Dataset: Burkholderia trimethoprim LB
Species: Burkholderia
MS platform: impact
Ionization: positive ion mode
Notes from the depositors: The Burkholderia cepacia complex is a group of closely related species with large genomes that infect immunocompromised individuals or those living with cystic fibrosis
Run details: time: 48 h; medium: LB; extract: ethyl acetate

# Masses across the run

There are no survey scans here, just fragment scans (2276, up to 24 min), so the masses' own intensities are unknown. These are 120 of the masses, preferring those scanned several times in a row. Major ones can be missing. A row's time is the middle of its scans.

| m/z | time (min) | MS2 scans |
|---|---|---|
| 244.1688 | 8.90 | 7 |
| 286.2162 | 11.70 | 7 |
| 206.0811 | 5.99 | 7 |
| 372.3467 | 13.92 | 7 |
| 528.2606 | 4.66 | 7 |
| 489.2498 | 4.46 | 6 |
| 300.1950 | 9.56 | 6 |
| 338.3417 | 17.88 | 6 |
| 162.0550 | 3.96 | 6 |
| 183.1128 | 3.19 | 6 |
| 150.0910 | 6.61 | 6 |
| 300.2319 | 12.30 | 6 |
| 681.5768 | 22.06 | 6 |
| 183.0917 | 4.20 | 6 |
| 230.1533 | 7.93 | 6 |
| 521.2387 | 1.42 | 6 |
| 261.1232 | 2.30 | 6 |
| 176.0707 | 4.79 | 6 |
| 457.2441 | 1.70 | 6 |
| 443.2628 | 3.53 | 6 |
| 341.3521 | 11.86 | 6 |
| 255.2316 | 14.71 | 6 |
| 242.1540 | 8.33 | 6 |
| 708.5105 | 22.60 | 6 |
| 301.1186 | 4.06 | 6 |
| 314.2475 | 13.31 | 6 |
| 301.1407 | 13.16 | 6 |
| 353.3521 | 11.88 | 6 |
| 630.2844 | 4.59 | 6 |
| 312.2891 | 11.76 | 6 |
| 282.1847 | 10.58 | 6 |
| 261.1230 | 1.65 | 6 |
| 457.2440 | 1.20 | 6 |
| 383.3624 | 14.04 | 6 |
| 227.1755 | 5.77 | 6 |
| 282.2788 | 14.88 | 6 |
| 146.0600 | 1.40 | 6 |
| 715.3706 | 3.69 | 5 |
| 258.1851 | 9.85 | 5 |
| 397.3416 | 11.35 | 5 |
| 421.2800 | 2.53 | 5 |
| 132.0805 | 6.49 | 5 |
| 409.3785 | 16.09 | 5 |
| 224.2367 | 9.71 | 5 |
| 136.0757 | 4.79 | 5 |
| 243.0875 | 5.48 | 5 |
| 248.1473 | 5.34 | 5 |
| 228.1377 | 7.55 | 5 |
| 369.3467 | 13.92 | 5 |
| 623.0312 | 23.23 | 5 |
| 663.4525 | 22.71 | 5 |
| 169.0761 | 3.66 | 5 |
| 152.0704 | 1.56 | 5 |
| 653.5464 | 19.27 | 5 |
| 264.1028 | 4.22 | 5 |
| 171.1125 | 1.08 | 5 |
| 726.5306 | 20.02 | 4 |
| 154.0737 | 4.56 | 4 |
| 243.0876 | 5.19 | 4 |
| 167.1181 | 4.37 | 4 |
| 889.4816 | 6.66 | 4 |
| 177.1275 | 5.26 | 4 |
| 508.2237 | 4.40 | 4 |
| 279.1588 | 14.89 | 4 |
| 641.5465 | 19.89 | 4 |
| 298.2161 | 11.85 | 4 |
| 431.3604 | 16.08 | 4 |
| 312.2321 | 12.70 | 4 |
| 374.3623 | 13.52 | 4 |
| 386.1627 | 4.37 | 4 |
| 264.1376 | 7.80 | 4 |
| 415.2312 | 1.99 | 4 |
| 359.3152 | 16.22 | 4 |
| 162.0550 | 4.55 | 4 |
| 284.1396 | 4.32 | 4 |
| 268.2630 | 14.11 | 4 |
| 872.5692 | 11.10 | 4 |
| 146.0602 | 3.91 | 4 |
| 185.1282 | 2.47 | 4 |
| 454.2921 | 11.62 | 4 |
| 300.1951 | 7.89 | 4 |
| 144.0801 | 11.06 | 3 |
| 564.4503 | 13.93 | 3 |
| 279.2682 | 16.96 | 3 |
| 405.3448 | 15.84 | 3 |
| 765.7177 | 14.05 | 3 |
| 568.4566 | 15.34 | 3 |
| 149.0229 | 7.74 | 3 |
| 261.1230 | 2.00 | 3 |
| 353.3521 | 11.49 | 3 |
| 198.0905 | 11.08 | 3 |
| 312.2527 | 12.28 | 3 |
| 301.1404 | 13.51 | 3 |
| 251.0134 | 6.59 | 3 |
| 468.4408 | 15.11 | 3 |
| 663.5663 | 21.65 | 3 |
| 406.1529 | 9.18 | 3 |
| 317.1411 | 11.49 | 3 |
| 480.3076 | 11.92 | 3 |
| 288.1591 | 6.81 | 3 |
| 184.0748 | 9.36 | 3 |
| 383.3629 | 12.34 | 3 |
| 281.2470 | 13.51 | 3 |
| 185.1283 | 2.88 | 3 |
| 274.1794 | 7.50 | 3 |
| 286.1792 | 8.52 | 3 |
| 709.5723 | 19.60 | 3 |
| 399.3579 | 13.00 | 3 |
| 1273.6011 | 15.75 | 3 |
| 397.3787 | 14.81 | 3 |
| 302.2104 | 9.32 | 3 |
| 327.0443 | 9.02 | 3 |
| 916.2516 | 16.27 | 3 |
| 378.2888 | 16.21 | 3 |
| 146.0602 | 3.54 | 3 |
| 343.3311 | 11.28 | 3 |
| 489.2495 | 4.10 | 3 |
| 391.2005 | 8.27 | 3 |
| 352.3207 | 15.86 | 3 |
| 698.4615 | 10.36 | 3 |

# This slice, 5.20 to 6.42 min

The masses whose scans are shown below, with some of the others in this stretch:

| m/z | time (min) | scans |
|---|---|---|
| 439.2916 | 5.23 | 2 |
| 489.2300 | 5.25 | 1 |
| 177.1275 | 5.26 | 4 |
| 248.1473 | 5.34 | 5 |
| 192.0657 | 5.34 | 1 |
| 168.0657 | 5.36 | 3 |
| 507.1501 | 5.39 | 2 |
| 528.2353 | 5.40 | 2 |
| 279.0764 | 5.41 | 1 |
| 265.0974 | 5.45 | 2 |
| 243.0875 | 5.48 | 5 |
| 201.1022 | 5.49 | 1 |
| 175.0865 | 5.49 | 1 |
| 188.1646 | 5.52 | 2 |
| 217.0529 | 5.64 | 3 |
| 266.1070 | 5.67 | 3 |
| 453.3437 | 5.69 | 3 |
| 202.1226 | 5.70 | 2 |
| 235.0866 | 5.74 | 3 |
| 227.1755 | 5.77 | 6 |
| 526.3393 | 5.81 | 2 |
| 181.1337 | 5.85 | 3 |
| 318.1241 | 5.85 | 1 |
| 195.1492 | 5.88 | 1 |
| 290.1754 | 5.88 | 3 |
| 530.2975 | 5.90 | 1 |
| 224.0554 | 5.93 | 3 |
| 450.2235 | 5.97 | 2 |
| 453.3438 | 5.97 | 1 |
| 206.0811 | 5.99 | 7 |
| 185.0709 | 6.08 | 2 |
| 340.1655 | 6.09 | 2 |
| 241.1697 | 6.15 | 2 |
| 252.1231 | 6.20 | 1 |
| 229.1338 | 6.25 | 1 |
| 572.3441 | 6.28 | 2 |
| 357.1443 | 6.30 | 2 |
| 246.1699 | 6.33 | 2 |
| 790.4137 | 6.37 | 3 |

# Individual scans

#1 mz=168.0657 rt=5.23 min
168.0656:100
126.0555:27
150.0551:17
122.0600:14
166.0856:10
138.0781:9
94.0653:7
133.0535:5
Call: Likely formula C8H9NO3 ([M+H]+, ion C8H10NO3+).
Possible structures for C8H9NO3 [M+H]+ (probability): 2-acetyl-3-hydroxy-1-methylpyridin-4-one, CC(=O)c1c(O)c(=O)ccn1C, p=0.18 | other, p=0.82
Annotated peaks: 168.0656 precursor | 150.0551 C8H8NO2+ (loss of H2O) | 126.0555 C6H8NO2+ (loss of C2H2O) | 122.0600 C7H8NO+ (loss of CH2O2) | 94.0653 C6H8N+ (loss of C2H2O3)

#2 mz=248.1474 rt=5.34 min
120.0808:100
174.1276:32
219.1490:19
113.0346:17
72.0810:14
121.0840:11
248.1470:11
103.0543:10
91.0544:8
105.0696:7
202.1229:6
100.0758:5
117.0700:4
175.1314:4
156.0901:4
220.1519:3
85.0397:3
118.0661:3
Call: Fragments with one fitting formula: 174.1276 C12H16N+, 120.0808 C8H10N+, 105.0696 C8H9+, 103.0543 C8H7+, 91.0544 C7H7+, 72.0810 C4H10N+. Formula candidates: C15H22NS+ 0.37. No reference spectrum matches.

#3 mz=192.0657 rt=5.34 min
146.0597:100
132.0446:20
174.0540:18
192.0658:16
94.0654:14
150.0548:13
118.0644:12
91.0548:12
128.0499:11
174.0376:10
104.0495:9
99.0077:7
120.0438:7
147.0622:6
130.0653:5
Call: Likely formula C10H9NO3 ([M+H]+, ion C10H10NO3+).
Annotated peaks: 192.0658 precursor | 174.0540 C10H8NO2+ (loss of H2O) | 150.0548 C8H8NO2+ (loss of C2H2O) | 146.0597 C9H8NO+ (loss of CH2O2) | 132.0446 C8H6NO+ (loss of C2H4O2) | 130.0653 C9H8N+ (loss of CH2O3) | 128.0499 C9H6N+ (loss of CH2O2 + H2O) | 120.0438 C7H6NO+ (loss of C3H4O2) | 118.0644 C8H8N+ (loss of C2H2O3) | 104.0495 C7H6N+ (loss of C3H4O3) | 99.0077 C4H3O3+ (loss of C6H7N) | 94.0654 C6H8N+ (loss of C4H2O3) | 91.0548 C7H7+

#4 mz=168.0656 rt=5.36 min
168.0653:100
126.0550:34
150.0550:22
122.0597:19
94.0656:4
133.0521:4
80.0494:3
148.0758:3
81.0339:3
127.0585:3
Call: Likely formula C8H9NO3 ([M+H]+, ion C8H10NO3+).
Possible structures for C8H9NO3 [M+H]+ (probability): 2-acetyl-3-hydroxy-1-methylpyridin-4-one, CC(=O)c1c(O)c(=O)ccn1C, p=0.06 | Pyridoxal, Cc1ncc(CO)c(C=O)c1O, p=0.05 | other, p=0.89
Annotated peaks: 168.0653 precursor | 150.0550 C8H8NO2+ (loss of H2O) | 133.0521 C8H7NO+• | 126.0550 C6H8NO2+ (loss of C2H2O) | 122.0597 C7H8NO+ (loss of CH2O2) | 94.0656 C6H8N+ (loss of C2H2O3) | 81.0339 C5H5O+ (loss of C3H5NO2) | 80.0494 C5H6N+ (loss of C3H4O3)

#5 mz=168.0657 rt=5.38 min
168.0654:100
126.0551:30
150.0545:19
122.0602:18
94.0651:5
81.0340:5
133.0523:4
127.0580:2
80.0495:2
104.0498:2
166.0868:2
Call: Likely formula C8H9NO3 ([M+H]+, ion C8H10NO3+).
Possible structures for C8H9NO3 [M+H]+ (probability): 2-acetyl-3-hydroxy-1-methylpyridin-4-one, CC(=O)c1c(O)c(=O)ccn1C, p=0.06 | Pyridoxal, Cc1ncc(CO)c(C=O)c1O, p=0.05 | other, p=0.89
Annotated peaks: 168.0654 precursor | 150.0545 C8H8NO2+ (loss of H2O) | 133.0523 C8H7NO+• | 126.0551 C6H8NO2+ (loss of C2H2O) | 122.0602 C7H8NO+ (loss of CH2O2) | 104.0498 C7H6N+ (loss of CH2O2 + H2O) | 94.0651 C6H8N+ (loss of C2H2O3) | 81.0340 C5H5O+ (loss of C3H5NO2) | 80.0495 C5H6N+ (loss of C3H4O3)

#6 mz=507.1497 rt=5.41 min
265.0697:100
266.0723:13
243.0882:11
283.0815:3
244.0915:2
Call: Best ion formula, uncertain: C24H20N8NaO4+.
Annotated peaks: 265.0697 C12H10N4NaO2+

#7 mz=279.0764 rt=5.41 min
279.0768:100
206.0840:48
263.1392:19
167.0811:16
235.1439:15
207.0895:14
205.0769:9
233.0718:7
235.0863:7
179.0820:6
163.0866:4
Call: Likely formula C16H10N2O3 ([M+H]+, ion C16H11N2O3+).
Possible structures for C16H10N2O3 [M+H]+ (probability): O=C(O)C(=O)c1c[nH]c2c1ccc1c3ccccc3[nH]c12, p=0.11 | O=C(O)c1ccc(-c2nccc3c2[nH]c2ccccc23)o1 (in silico), p=0.07 | other, p=0.82
Annotated peaks: 279.0768 precursor | 235.0863 C15H11N2O+ (loss of CO2) | 233.0718 C15H9N2O+ (loss of CH2O2) | 206.0840 C14H10N2+• | 205.0769 C14H9N2+ (loss of C2H2O3)

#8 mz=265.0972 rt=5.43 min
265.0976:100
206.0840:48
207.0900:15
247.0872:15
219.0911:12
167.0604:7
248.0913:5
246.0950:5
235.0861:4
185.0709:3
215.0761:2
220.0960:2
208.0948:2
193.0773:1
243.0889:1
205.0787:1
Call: Likely Perlolyrine, OCc1ccc(-c2nccc3c2[nH]c2ccccc23)o1 (C16H12N2O2, [M+H]+).
Possible structures for C16H12N2O2 [M+H]+ (probability): Perlolyrine, OCc1ccc(-c2nccc3c2[nH]c2ccccc23)o1, p=0.74 | other, p=0.26
Annotated peaks: 265.0976 precursor | 247.0872 C16H11N2O+ (loss of H2O) | 235.0861 C15H11N2O+ (loss of CH2O) | 219.0911 C15H11N2+ (loss of CH2O2) | 206.0840 C14H10N2+• | 185.0709 C11H9N2O+ (loss of C5H4O) | 167.0604 C11H7N2+ from *c1nccc2c1[nH]c1ccccc12

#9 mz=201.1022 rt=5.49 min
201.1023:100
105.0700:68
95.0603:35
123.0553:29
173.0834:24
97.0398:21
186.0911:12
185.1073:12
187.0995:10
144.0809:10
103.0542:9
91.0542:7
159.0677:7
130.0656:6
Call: Likely formula C12H12N2O ([M+H]+, ion C12H13N2O+).
Possible structures for C12H12N2O [M+H]+ (probability): 3-(1-phenylethyl)-1H-pyrazin-2-one, CC(c1ccccc1)c1ncc[nH]c1=O, p=0.13 | other, p=0.87
Annotated peaks: 201.1023 precursor | 173.0834 C11H11NO+• | 144.0809 C10H10N+ (loss of C2H3NO) | 130.0656 C9H8N+ (loss of C3H5NO) | 123.0553 C6H7N2O+ (loss of C6H6) | 105.0700 C8H9+ (loss of C4H4N2O) | 103.0542 C8H7+ (loss of C4H6N2O) | 97.0398 C4H5N2O+ | 95.0603 C5H7N2+ | 91.0542 C7H7+

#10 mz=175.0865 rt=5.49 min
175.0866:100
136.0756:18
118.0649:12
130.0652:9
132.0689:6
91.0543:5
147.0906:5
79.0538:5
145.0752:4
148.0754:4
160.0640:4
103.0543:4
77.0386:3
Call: Likely formula C10H10N2O ([M+H]+, ion C10H11N2O+).
Possible structures for C10H10N2O [M+H]+ (probability): Cc1cc(=O)[nH]c2cc(N)ccc12, p=0.07 | 1,3-dihydro-5-methyl-2h-1,4-benzodiazepen-2-one, CC1=NCC(O)=Nc2ccccc21, p=0.04 | other, p=0.89
Annotated peaks: 175.0866 precursor | 160.0640 C9H8N2O+• | 148.0754 C9H10NO+ (loss of HCN) | 145.0752 C9H9N2+ (loss of CH2O) | 136.0756 C8H10NO+ (loss of C2HN) | 132.0689 C8H8N2+• | 130.0652 C9H8N+ (loss of CH3NO) | 118.0649 C8H8N+ (loss of C2H3NO) | 103.0543 C8H7+ (loss of C2H4N2O) | 91.0543 C7H7+ (loss of C3H4N2O) | 79.0538 C6H7+ (loss of C4H4N2O) | 77.0386 C6H5+ (loss of C4H6N2O)

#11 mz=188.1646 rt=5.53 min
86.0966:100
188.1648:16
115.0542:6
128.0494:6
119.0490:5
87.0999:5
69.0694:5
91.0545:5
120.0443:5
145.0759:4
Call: Likely formula C10H21NO2 ([M+H]+, ion C10H22NO2+).
Annotated peaks: 188.1648 precursor | 91.0545 C7H7+ | 86.0966 C5H12N+ | 69.0694 C5H9+

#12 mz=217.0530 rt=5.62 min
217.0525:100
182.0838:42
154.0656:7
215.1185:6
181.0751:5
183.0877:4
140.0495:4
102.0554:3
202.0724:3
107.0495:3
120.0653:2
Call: Likely formula C12H9ClN2 ([M+H]+, ion C12H10ClN2+).
Possible structures for C12H9ClN2 [M+H]+ (probability): 6-chloro-1-methyl-9H-pyrido[3,4-b]indole, Cc1nccc2c1[nH]c1ccc(Cl)cc12, p=0.16 | ClCc1nccc2c1[nH]c1ccccc12 (in silico), p=0.11 | 7-chloro-1-methyl-9H-pyrido[3,4-b]indole, Cc1nccc2c1[nH]c1cc(Cl)ccc12, p=0.08 | 3-chloro-1-methyl-9H-pyrido[3,4-b]indole, Cc1nc(Cl)cc2c1[nH]c1ccccc12, p=0.03 | other, p=0.62
Annotated peaks: 217.0525 precursor | 182.0838 C12H10N2+• | 181.0751 C12H9N2+ (loss of HCl) | 154.0656 C11H8N+ (loss of CH2ClN) | 140.0495 C10H6N+ (loss of C2H4ClN)

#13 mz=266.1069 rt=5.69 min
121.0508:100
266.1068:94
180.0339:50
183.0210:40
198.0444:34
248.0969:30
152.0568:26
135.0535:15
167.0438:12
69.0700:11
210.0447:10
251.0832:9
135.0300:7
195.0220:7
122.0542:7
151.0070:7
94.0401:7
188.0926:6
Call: Likely formula C11H15N5OS ([M+H]+, ion C11H16N5OS+).
Possible structures for C11H15N5OS [M+H]+ (probability): CC(C)=CCNc1nc(S(C)=O)nc2nc[nH]c12 (in silico), p=0.21 | other, p=0.79
Annotated peaks: 266.1068 precursor | 248.0969 C11H14N5S+ (loss of H2O) | 210.0447 C7H8N5OS+ (loss of C4H8) | 198.0444 C6H8N5OS+ (loss of C5H8) | 188.0926 C9H10N5+ (loss of C2H6OS) | 183.0210 C5H5N5OS+• | 180.0339 C6H6N5S+ (loss of C5H10O) | 152.0568 C5H6N5O+ | 151.0070 C5H3N4S+ | 135.0535 C5H5N5+• | 135.0300 C5H3N4O+ | 121.0508 C5H5N4+ | 94.0401 C4H4N3+ | 69.0700 C5H9+

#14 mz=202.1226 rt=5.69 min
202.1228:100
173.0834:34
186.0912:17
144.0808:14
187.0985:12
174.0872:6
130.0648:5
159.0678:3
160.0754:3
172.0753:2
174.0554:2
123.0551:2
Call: Likely formula C13H15NO ([M+H]+, ion C13H16NO+).
Possible structures for C13H15NO [M+H]+ (probability): 3-methyl-2-propyl-1H-quinolin-4-one, CCCc1[nH]c2ccccc2c(=O)c1C (in silico), p=0.10 | 2,3-diethyl-1H-quinolin-4-one, CCc1[nH]c2ccccc2c(=O)c1CC, p=0.07 | 2-butan-2-yl-1H-quinolin-4-one, CCC(C)c1cc(=O)c2ccccc2[nH]1, p=0.05 | 4-methoxy-2-propylquinoline, CCCc1cc(OC)c2ccccc2n1, p=0.05 | other, p=0.73
Annotated peaks: 202.1228 precursor | 187.0985 C12H13NO+• | 186.0912 C12H12NO+ (loss of CH4) | 173.0834 C11H11NO+• | 172.0753 C11H10NO+ (loss of C2H6) | 160.0754 C10H10NO+ (loss of C3H6) | 144.0808 C10H10N+ (loss of C3H6O) | 130.0648 C9H8N+ (loss of C4H8O)

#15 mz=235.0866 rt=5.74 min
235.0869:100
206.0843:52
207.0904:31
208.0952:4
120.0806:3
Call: Likely formula C15H10N2O ([M+H]+, ion C15H11N2O+).
Annotated peaks: 235.0869 precursor | 207.0904 C14H11N2+ (loss of CO) | 206.0843 C14H10N2+•

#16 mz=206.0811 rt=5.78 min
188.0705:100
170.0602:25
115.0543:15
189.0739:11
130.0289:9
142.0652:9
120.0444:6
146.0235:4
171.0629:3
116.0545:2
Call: The ion is C11H12NO3+.
Annotated peaks: 188.0705 C11H10NO2+ (loss of H2O) | 170.0602 C11H8NO+ (loss of 2 H2O) | 142.0652 C10H8N+ (loss of CH2O2 + H2O) | 120.0444 C7H6NO+ (loss of C4H6O2) | 115.0543 C9H7+ (loss of C2H5NO3)

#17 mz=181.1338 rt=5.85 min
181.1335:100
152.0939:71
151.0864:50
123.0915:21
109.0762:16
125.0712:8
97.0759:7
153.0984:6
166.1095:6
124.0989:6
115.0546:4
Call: Likely formula C10H16N2O ([M+H]+, ion C10H17N2O+).
Possible structures for C10H16N2O [M+H]+ (probability): 5-sec-Butyl-3-methoxy-2-methylpyrazine, CCC(C)c1cnc(C)c(OC)n1, p=0.10 | CCc1ncc(C(C)CC)[nH]c1=O (in silico), p=0.03 | other, p=0.87
Annotated peaks: 181.1335 precursor | 152.0939 C8H12N2O+• | 151.0864 C8H11N2O+ (loss of C2H6) | 125.0712 C6H9N2O+ (loss of C4H8) | 123.0915 C7H11N2+ (loss of C3H6O) | 109.0762 C6H9N2+ (loss of C4H8O) | 97.0759 C5H9N2+ (loss of C5H8O)

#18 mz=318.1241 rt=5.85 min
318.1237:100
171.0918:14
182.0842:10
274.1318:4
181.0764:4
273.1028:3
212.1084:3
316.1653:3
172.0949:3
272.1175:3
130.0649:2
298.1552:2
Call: Best ion formula, uncertain: C19H16N3O2+.
Annotated peaks: 318.1237 precursor | 273.1028 C18H13N2O+ (loss of CH3NO) | 272.1175 C18H14N3+ (loss of CH2O2) | 182.0842 C12H10N2+• | 181.0764 C12H9N2+ | 171.0918 C11H11N2+ | 130.0649 C9H8N+

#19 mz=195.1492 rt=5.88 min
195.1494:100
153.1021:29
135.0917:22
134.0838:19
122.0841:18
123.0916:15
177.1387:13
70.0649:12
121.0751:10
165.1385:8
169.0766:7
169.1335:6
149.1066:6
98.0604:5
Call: The ion is C11H19N2O+.
Annotated peaks: 195.1494 precursor | 177.1387 C11H17N2+ (loss of H2O) | 169.1335 C9H17N2O+ (loss of C2H2) | 165.1385 C10H17N2+ (loss of CH2O) | 153.1021 C8H13N2O+ (loss of C3H6) | 149.1066 C9H13N2+ (loss of C2H6O) | 135.0917 C8H11N2+ (loss of C3H8O) | 134.0838 C8H10N2+• | 123.0916 C7H11N2+ (loss of C4H8O) | 122.0841 C7H10N2+• | 121.0751 C7H9N2+ (loss of C4H10O) | 98.0604 C5H8NO+ (loss of C6H11N) | 70.0649 C4H8N+

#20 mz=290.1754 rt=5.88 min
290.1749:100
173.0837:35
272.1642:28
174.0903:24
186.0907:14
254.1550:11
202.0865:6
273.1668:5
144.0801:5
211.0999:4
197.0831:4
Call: The ion is C17H24NO3+. Class: Quinolines and derivatives.
Annotated peaks: 290.1749 precursor | 272.1642 C17H22NO2+ (loss of H2O) | 254.1550 C17H20NO+ (loss of 2 H2O) | 211.0999 C14H13NO+• | 202.0865 C12H12NO2+ (loss of C5H12O) | 186.0907 C12H12NO+ | 174.0903 C11H12NO+ | 173.0837 C11H11NO+• | 144.0801 C10H10N+

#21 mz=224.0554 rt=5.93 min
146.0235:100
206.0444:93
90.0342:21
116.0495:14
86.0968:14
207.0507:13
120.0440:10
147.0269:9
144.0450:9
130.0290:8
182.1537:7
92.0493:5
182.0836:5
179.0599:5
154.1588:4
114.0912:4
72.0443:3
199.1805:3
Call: The ion is C10H10NO5+.
Annotated peaks: 206.0444 C10H8NO4+ (loss of H2O) | 144.0450 C9H6NO+ (loss of CH4O4) | 120.0440 C7H6NO+ | 116.0495 C8H6N+ | 92.0493 C6H6N+ | 90.0342 C6H4N+

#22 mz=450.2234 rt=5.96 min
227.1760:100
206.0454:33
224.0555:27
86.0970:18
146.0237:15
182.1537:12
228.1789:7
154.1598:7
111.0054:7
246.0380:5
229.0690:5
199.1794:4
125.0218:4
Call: Fragments with one fitting formula: 154.1598 C10H20N+, 86.0970 C5H12N+. Formula: undetermined. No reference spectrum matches.

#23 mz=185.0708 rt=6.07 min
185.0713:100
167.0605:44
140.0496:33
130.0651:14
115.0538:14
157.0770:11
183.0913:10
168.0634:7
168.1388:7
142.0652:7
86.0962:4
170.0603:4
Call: Likely formula C11H8N2O ([M+H]+, ion C11H9N2O+).
Annotated peaks: 185.0713 precursor | 167.0605 C11H7N2+ (loss of H2O) | 142.0652 C10H8N+ (loss of HNCO) | 140.0496 C10H6N+ (loss of CH3NO) | 130.0651 C9H8N+ (loss of C2HNO) | 115.0538 C9H7+ (loss of C2H2N2O)

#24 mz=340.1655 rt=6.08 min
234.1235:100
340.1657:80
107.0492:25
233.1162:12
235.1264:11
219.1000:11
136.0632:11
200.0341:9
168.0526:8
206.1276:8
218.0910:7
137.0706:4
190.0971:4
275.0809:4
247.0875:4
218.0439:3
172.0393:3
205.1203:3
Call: Likely formula C19H21N3O3 ([M+H]+, ion C19H22N3O3+).
Annotated peaks: 340.1657 precursor | 234.1235 C12H16N3O2+ | 233.1162 C14H17O3+ | 219.1000 C11H13N3O2+• | 218.0910 C11H12N3O2+ | 206.1276 C11H16N3O+ | 200.0341 C11H6NO3+ | 190.0971 C10H12N3O+ | 137.0706 C7H9N2O+ | 136.0632 C7H8N2O+• | 107.0492 C7H7O+

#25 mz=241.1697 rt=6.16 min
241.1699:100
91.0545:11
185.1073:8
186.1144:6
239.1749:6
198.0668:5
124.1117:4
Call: The ion is C16H21N2+.
Annotated peaks: 241.1699 precursor | 186.1144 C12H14N2+• | 185.1073 C12H13N2+ (loss of C4H8) | 124.1117 C8H14N+ | 91.0545 C7H7+

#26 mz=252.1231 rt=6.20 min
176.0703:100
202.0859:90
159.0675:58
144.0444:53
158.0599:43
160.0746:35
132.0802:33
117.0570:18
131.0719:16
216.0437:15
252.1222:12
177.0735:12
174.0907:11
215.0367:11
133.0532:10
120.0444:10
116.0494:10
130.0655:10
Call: The ion is C13H18NO4+.
Annotated peaks: 252.1222 precursor | 202.0859 C12H12NO2+ | 176.0703 C10H10NO2+ (loss of C3H8O2) | 174.0907 C11H12NO+ (loss of C2H6O3) | 160.0746 C10H10NO+ (loss of C3H8O3) | 159.0675 C10H9NO+• | 158.0599 C10H8NO+ | 132.0802 C9H10N+ | 131.0719 C9H9N+• | 130.0655 C9H8N+ | 120.0444 C7H6NO+ | 117.0570 C8H7N+• | 116.0494 C8H6N+

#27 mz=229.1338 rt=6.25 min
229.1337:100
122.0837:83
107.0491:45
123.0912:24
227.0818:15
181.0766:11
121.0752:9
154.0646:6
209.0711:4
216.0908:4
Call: Likely formula C14H16N2O ([M+H]+, ion C14H17N2O+).
Annotated peaks: 229.1337 precursor | 181.0766 C12H9N2+ | 154.0646 C11H8N+ (loss of C3H9NO) | 123.0912 C7H11N2+ | 122.0837 C7H10N2+• | 121.0752 C7H9N2+ | 107.0491 C7H7O+

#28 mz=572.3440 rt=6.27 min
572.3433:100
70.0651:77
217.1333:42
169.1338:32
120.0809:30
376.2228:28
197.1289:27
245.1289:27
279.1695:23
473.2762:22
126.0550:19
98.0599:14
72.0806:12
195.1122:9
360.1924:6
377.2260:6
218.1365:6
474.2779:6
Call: [M+H]+ of C30H45N5O6; a weak lead is CC(C)CC(NC(=O)C(Cc1ccccc1)NC(=O)C1CCCN1C(=O)C1CCCN1C(=O)C(N)C(C)C)C(=O)O or something close to it. Class: Polypeptides.
Annotated peaks: 572.3433 precursor | 473.2762 C25H37N4O5+ (loss of C5H9NO) | 376.2228 C20H30N3O4+ | 360.1924 C19H26N3O4+ | 279.1695 C15H23N2O3+ | 245.1289 C14H17N2O2+ | 217.1333 C13H17N2O+ | 197.1289 C10H17N2O2+ | 195.1122 C10H15N2O2+ | 169.1338 C9H17N2O+ | 126.0550 C6H8NO2+ | 120.0809 C8H10N+ | 98.0599 C5H8NO+ | 72.0806 C4H10N+ | 70.0651 C4H8N+

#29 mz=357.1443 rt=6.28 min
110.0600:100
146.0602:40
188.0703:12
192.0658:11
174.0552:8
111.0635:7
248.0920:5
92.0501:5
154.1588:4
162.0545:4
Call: Formula candidates: C19H21N2O5+ 0.83. Top candidate: [M+H]+ of C19H20N2O5. Under C19H21N2O5+: fragments: 248.0920 C13H14NO4+, 192.0658 C10H10NO3+, 188.0703 C11H10NO2+, 174.0552 C10H8NO2+, 162.0545 C9H8NO2+, 146.0602 C9H8NO+, 110.0600 C6H8NO+, 92.0501 C6H6N+. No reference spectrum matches.

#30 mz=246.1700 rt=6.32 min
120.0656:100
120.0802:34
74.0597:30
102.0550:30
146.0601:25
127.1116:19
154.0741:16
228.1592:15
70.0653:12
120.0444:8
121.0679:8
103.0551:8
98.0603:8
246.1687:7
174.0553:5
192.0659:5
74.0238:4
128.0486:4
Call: The ion is C12H24NO4+.
Annotated peaks: 246.1687 precursor | 228.1592 C12H22NO3+ (loss of H2O) | 127.1116 C8H15O+ | 120.0802 C8H10N+ | 120.0656 C4H10NO3+ | 120.0444 C7H6NO+ | 103.0551 C8H7+ | 102.0550 C4H8NO2+ | 98.0603 C5H8NO+ | 74.0597 C3H8NO+ | 70.0653 C4H8N+

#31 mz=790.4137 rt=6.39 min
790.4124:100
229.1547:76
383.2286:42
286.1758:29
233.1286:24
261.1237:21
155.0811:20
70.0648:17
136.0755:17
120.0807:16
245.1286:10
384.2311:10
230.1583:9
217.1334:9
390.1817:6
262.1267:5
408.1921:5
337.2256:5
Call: Likely CCC(C)C(NC(=O)C1CCCN1C(=O)CNC(=O)C1CCCN1C(=O)C(Cc1ccccc1)NC(=O)C1CCCN1C(=O)C(N)Cc1ccc(O)cc1)C(=O)O or a close isomer (C41H55N7O9, [M+H]+).
Annotated peaks: 790.4124 precursor | 390.1817 C23H24N3O3+ | 261.1237 C14H17N2O3+ | 245.1286 C14H17N2O2+ | 233.1286 C13H17N2O2+ | 229.1547 C11H21N2O3+ | 217.1334 C13H17N2O+ | 155.0811 C7H11N2O2+ | 136.0755 C8H10NO+ | 120.0807 C8H10N+ | 70.0648 C4H8N+

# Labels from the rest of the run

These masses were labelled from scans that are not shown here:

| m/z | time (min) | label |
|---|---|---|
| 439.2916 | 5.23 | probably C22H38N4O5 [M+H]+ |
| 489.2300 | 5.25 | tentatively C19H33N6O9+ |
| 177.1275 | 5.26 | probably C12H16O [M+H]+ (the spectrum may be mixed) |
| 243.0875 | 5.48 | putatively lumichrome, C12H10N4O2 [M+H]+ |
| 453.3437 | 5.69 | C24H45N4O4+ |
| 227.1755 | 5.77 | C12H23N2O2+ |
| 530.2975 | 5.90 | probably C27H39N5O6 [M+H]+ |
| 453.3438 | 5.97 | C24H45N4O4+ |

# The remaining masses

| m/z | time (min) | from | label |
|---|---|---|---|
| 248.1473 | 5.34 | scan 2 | no label |
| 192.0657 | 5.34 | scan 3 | probably C10H9NO3 [M+H]+ |
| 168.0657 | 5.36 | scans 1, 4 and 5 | probably C8H9NO3 [M+H]+ |
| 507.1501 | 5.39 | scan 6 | tentatively C24H20N8NaO4+ |
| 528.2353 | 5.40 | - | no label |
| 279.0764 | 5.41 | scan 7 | probably C16H10N2O3 [M+H]+ |
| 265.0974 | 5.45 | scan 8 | likely Perlolyrine, C16H12N2O2 [M+H]+ |
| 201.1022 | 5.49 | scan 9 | probably C12H12N2O [M+H]+ |
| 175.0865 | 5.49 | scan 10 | probably C10H10N2O [M+H]+ |
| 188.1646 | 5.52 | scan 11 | probably C10H21NO2 [M+H]+ |
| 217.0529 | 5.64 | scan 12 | probably C12H9ClN2 [M+H]+ |
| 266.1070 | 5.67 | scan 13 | probably C11H15N5OS [M+H]+ |
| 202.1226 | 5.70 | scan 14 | probably C13H15NO [M+H]+ |
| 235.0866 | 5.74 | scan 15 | probably C15H10N2O [M+H]+ |
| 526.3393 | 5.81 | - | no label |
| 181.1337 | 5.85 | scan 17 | probably C10H16N2O [M+H]+ |
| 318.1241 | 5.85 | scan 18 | tentatively C19H16N3O2+ |
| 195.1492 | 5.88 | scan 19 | C11H19N2O+ |
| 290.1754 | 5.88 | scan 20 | C17H24NO3+ |
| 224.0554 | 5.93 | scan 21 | C10H10NO5+ |
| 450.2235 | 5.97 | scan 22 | no label |
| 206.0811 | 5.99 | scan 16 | C11H12NO3+ |
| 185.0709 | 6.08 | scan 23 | probably C11H8N2O [M+H]+ |
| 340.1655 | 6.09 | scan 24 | probably C19H21N3O3 [M+H]+ |
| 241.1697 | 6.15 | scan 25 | C16H21N2+ |
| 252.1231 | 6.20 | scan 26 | C13H18NO4+ |
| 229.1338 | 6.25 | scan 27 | probably C14H16N2O [M+H]+ |
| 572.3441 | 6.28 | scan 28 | tentatively CC(C)CC(NC(=O)C(Cc1ccccc1)NC(=O)C1CCCN1C(=O)C1CCCN1C(=O)C(N)C(C)C)C(=O)O or an isomer, C30H45N5O6 [M+H]+ |
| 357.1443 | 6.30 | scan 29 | no label |
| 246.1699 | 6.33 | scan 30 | C12H24NO4+ |
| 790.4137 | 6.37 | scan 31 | likely CCC(C)C(NC(=O)C1CCCN1C(=O)CNC(=O)C1CCCN1C(=O)C(Cc1ccccc1)NC(=O)C1CCCN1C(=O)C(N)Cc1ccc(O)cc1)C(=O)O or an isomer, C41H55N7O9 [M+H]+ |